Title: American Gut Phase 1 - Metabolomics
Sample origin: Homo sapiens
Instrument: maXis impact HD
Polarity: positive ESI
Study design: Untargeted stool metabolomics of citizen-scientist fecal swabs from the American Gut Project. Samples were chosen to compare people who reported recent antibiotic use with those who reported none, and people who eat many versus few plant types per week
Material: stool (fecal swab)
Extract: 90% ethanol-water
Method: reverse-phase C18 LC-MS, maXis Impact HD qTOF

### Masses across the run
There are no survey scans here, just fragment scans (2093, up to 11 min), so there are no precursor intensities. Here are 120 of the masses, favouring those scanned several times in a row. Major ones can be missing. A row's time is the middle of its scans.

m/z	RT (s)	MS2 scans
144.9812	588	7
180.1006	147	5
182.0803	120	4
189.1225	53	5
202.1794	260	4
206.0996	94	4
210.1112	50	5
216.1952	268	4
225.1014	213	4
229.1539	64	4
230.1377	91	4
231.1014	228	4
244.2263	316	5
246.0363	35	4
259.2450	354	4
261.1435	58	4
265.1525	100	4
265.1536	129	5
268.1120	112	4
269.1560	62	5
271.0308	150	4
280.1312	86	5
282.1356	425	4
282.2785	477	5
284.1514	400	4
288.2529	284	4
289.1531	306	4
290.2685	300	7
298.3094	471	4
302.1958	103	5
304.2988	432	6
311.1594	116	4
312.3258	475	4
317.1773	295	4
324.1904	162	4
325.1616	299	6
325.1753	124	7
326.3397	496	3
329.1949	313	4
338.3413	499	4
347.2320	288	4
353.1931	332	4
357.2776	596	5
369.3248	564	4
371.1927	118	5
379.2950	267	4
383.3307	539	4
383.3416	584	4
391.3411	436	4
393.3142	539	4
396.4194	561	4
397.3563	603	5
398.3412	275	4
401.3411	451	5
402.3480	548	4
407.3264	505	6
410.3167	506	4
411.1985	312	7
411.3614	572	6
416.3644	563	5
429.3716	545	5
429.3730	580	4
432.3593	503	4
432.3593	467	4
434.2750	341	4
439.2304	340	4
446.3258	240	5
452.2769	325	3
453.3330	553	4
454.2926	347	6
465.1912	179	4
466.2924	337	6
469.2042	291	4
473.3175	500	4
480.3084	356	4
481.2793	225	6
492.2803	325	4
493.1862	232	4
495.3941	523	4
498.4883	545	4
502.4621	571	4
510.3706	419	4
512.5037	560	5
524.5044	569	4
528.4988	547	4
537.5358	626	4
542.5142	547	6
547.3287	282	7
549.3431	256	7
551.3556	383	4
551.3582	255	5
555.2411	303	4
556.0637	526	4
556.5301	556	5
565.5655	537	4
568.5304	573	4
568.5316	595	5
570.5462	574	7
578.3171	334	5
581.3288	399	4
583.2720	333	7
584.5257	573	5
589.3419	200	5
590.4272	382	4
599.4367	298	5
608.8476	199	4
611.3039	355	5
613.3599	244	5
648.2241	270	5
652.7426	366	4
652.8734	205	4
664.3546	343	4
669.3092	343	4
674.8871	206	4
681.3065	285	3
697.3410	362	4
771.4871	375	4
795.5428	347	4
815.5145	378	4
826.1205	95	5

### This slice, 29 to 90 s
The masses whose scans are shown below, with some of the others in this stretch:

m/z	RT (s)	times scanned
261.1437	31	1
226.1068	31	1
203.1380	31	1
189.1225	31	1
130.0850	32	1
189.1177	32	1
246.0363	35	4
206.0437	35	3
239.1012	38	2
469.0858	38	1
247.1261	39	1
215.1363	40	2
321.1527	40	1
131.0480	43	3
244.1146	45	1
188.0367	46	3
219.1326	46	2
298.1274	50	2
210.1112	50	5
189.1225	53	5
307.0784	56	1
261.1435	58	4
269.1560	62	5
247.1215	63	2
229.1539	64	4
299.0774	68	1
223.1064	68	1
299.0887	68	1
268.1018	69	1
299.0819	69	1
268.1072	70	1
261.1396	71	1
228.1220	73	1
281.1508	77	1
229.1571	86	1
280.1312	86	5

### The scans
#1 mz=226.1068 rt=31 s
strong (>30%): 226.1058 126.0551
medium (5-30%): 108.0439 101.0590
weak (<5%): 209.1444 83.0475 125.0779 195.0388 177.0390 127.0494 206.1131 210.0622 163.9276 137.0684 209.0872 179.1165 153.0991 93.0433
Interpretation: C11H16NO4+; most likely C11H15NO4 as [M+H]+. No structure assigned. (p = 0.86).
Assigned peaks: m/z 83.0475 C5H7O+; m/z 101.0590 C5H9O2+; m/z 108.0439 C6H6NO+; m/z 126.0551 C6H8NO2+; m/z 226.1058 precursor

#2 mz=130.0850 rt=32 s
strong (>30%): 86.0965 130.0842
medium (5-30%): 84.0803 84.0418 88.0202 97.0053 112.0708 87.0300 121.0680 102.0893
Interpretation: C6H12NO2+; most likely C6H11NO2 as [M+H]+. No structure assigned. (p = 0.82).
Assigned peaks: m/z 84.0803 C5H10N+; m/z 86.0965 C5H12N+; m/z 130.0842 precursor

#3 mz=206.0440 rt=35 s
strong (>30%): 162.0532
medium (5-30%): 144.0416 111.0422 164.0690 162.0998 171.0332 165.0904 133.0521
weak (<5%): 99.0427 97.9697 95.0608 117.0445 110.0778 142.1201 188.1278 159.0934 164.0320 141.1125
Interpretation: The ion is C10H8NO4+. Possibly formed in the source. (p = 0.90).
Assigned peaks: m/z 162.0532 C9H8NO2+

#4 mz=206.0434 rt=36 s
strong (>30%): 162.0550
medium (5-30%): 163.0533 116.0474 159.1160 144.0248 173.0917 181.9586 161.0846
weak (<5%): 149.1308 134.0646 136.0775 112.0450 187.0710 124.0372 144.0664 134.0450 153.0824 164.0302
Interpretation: Tentative composition C10H8NO4+. Possibly formed in the source. (p = 0.67).
Assigned peaks: m/z 162.0550 C9H8NO2+

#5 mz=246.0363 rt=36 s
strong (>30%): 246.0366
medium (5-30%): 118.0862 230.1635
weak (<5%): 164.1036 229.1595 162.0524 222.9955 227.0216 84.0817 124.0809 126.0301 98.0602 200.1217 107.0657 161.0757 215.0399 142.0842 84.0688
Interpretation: The ion is C10H9NNaO5+. Another ion of the same compound would help confirm this.

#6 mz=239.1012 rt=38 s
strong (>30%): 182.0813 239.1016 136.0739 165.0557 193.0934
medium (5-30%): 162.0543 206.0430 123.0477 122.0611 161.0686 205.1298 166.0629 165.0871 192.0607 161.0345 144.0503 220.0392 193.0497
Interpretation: Tentatively Gly-Tyr, NCC(=O)NC(Cc1ccc(O)cc1)C(=O)O or a related isomer (C11H14N2O4, [M+H]+). (p = 0.61). Class: Carboxylic acids and derivatives.
Assigned peaks: m/z 136.0739 C8H10NO+; m/z 161.0345 C8H5N2O2+; m/z 162.0543 C9H8NO2+; m/z 182.0813 C9H12NO3+; m/z 193.0497 C10H9O4+; m/z 239.1016 precursor

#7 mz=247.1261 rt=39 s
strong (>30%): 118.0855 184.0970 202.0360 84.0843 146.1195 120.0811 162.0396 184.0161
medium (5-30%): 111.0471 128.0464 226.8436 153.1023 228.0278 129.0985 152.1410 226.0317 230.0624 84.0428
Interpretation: Tentative composition C10H19N2O5+. A better scan would help confirm this.

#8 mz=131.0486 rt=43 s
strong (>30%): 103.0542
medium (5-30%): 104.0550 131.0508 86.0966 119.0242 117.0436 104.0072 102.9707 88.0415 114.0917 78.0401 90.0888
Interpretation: Neutral losses: CO to 103.0542. Low-mass fragments fit 103.0542 C8H7+.

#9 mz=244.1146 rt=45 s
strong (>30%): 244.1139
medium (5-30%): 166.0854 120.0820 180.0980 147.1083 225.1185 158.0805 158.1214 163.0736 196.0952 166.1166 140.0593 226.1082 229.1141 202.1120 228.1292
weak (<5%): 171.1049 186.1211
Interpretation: Tentative composition C9H19NNaO5+. Another ion of the same compound would help confirm this.

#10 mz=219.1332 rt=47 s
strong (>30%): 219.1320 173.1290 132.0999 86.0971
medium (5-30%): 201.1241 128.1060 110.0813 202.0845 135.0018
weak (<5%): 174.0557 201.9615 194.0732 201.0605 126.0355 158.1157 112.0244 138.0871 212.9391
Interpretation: C9H19N2O4+; most likely C9H18N2O4 as [M+H]+. No structure assigned. (p = 0.90). Class: Carboxylic acids and derivatives. A better scan would help confirm this.
Candidates for C9H18N2O4 [M+H]+, with the chance of each: 13% Serylleucine, CC(C)CC(NC(=O)C(N)CO)C(=O)O; 13% CC(C)CC(NC(=O)C(O)CN)C(=O)O; 74% not listed
Assigned peaks: m/z 86.0971 C5H12N+; m/z 128.1060 C7H14NO+; m/z 132.0999 C6H14NO2+; m/z 173.1290 C8H17N2O2+; m/z 219.1320 precursor

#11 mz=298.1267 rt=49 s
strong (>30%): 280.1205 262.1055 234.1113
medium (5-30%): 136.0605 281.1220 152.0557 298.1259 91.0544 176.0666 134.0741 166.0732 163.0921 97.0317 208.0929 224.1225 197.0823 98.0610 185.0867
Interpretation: The ion is C14H20NO6+. A better scan would help confirm this.

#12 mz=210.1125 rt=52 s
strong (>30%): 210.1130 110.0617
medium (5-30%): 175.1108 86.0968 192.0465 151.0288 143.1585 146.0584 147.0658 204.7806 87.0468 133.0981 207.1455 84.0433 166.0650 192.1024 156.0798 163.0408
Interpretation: Tentative composition C11H16NO3+.

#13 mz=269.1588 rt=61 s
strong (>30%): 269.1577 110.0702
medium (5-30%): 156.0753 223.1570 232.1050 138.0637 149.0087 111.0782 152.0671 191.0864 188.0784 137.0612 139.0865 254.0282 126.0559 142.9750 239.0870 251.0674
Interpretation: C12H21N4O3+; most likely C12H20N4O3 as [M+H]+. No structure assigned. (p = 0.84). Class: Carboxylic acids and derivatives.
Assigned peaks: m/z 110.0702 C5H8N3+; m/z 139.0865 C7H11N2O+; m/z 156.0753 C6H10N3O2+; m/z 269.1577 precursor

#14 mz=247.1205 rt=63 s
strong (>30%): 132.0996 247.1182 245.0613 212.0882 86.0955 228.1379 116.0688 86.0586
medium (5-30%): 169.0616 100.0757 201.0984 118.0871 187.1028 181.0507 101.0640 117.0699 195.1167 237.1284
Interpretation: Neutral losses: C6H10O4 to 101.0640. Low-mass fragments fit 117.0699 C9H9+, 116.0688 C5H10NO2+, 86.0955 C5H12N+, 86.0586 C4H8NO+.

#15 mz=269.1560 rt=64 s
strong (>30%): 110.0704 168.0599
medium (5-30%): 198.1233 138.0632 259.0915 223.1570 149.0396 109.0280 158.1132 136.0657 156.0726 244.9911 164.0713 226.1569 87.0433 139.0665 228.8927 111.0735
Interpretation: Low-mass fragments fit 87.0433 C4H7O2+.

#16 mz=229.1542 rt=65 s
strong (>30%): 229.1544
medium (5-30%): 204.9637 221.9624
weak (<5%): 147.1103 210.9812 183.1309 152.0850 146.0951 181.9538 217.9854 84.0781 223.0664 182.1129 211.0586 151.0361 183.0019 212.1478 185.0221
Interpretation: The ion is C11H21N2O3+. A better scan would help confirm this.

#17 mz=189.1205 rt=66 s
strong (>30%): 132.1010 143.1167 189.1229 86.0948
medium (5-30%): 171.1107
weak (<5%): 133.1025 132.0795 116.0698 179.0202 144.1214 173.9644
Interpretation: C8H17N2O3+; most likely C8H16N2O3 as [M+H]+. No structure assigned. (p = 0.88). Class: Carboxylic acids and derivatives.
Candidates for C8H16N2O3 [M+H]+, with the chance of each: 14% Gly-Ile, CCC(C)C(NC(=O)CN)C(=O)O; 7% Gly-Leu, CC(C)CC(NC(=O)CN)C(=O)O; 79% not listed
Assigned peaks: m/z 86.0948 C5H12N+; m/z 132.1010 C6H14NO2+; m/z 143.1167 C7H15N2O+; m/z 171.1107 C8H15N2O2+; m/z 189.1229 precursor

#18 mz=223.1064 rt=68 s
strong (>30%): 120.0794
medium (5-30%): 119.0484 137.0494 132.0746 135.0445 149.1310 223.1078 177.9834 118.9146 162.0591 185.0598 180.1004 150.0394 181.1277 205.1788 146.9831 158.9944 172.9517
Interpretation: Tentative composition C11H15N2O3+. (p = 0.63).
Assigned peaks: m/z 119.0484 C8H7O+; m/z 120.0794 C8H10N+; m/z 135.0445 C8H7O2+; m/z 180.1004 C10H14NO2+; m/z 223.1078 precursor

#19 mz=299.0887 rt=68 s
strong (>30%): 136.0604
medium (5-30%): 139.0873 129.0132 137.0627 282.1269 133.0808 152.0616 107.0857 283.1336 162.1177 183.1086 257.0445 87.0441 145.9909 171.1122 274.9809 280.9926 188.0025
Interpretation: Low-mass fragments fit 107.0857 C8H11+, 87.0441 C4H7O2+.

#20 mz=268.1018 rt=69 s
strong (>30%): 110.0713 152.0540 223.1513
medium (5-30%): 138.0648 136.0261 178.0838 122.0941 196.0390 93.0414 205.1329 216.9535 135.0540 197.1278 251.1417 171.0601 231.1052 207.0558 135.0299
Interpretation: C10H14N5O4+; most likely C10H13N5O4 as [M+H]+. No structure assigned. A better scan would help confirm this. (p = 0.71).
Candidates for C10H13N5O4 [M+H]+, with the chance of each: 37% 2'-Deoxyguanosine, N=c1nc(O)c2ncn(C3CC(O)C(CO)O3)c2[nH]1; 63% not listed
Assigned peaks: m/z 110.0713 C5H8N3+; m/z 135.0299 C5H3N4O+; m/z 135.0540 C7H7N2O+; m/z 138.0648 C6H8N3O+

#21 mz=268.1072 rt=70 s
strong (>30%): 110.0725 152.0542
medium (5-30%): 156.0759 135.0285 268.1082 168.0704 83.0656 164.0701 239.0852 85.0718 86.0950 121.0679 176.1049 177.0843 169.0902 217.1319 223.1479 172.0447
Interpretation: Low-mass fragments fit 86.0950 C5H12N+.

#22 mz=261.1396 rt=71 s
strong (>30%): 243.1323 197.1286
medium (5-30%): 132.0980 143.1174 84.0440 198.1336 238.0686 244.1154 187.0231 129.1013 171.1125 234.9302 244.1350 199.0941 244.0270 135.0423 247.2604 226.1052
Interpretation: Neutral losses: C5H7NO3 to 132.0980. Low-mass fragments fit 84.0440 C4H6NO+.

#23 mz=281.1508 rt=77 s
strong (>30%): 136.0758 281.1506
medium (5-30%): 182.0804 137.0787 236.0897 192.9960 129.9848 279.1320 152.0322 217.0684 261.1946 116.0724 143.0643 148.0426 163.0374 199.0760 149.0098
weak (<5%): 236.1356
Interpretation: C14H21N2O4+; most likely C14H20N2O4 as [M+H]+. No structure assigned. A better scan would help confirm this. (p = 0.82).
Assigned peaks: m/z 136.0758 C8H10NO+; m/z 152.0322 C7H6NO3+; m/z 163.0374 C9H7O3+; m/z 182.0804 C9H12NO3+; m/z 236.0897 C12H14NO4+; m/z 281.1506 precursor

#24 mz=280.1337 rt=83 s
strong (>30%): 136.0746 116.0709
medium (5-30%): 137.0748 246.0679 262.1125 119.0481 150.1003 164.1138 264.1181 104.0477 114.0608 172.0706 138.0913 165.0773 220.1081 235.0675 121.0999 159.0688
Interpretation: Tentative composition C15H22NO2S+. A better scan would help confirm this. (p = 0.70).
Assigned peaks: m/z 104.0477 C7H6N+; m/z 116.0709 C5H10NO2+; m/z 119.0481 C8H7O+; m/z 121.0999 C9H13+; m/z 136.0746 C8H10NO+; m/z 138.0913 C8H12NO+

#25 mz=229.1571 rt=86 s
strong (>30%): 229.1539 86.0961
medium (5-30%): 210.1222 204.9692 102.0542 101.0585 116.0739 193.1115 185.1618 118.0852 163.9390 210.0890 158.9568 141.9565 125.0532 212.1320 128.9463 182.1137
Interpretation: No confident match or formula.

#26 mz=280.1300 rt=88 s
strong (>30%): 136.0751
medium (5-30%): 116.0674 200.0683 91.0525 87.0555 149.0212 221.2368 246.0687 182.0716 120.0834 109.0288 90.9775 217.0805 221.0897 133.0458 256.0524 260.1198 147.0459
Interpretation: Tentative composition C13H18N3O4+. A better scan would help confirm this. (p = 0.74).
Assigned peaks: m/z 87.0555 C3H7N2O+; m/z 91.0525 C7H7+; m/z 109.0288 C6H5O2+; m/z 136.0751 C8H10NO+; m/z 182.0716 C11H8N3+; m/z 200.0683 C12H10NO2+; m/z 221.0897 C11H13N2O3+

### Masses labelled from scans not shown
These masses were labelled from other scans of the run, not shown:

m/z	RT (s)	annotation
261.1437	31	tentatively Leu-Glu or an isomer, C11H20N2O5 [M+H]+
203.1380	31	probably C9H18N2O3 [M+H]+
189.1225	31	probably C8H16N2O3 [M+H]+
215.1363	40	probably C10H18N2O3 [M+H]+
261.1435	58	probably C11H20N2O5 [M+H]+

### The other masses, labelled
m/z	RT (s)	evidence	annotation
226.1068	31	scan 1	probably C11H15NO4 [M+H]+
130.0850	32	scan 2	probably C6H11NO2 [M+H]+
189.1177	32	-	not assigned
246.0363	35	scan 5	probably C10H9NNaO5+
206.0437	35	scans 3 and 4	C10H8NO4+
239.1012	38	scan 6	tentatively Gly-Tyr or an isomer, C11H14N2O4 [M+H]+
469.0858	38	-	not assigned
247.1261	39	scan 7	tentatively C10H19N2O5+
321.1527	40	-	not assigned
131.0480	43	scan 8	not assigned
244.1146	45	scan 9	tentatively C9H19NNaO5+
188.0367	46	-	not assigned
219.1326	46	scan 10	probably C9H18N2O4 [M+H]+
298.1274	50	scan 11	probably C14H20NO6+
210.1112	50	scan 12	tentatively C11H16NO3+
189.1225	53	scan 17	probably C8H16N2O3 [M+H]+
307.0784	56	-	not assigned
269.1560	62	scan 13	probably C12H20N4O3 [M+H]+
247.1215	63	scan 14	not assigned
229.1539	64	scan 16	probably C11H21N2O3+
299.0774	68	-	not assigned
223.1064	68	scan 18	tentatively C11H15N2O3+
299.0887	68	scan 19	not assigned
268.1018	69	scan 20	probably C10H13N5O4 [M+H]+
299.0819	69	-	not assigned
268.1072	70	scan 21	not assigned
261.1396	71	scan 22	not assigned
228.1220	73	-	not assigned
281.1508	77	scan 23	probably C14H20N2O4 [M+H]+
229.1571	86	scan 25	not assigned
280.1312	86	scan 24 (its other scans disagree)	tentatively C15H22NO2S+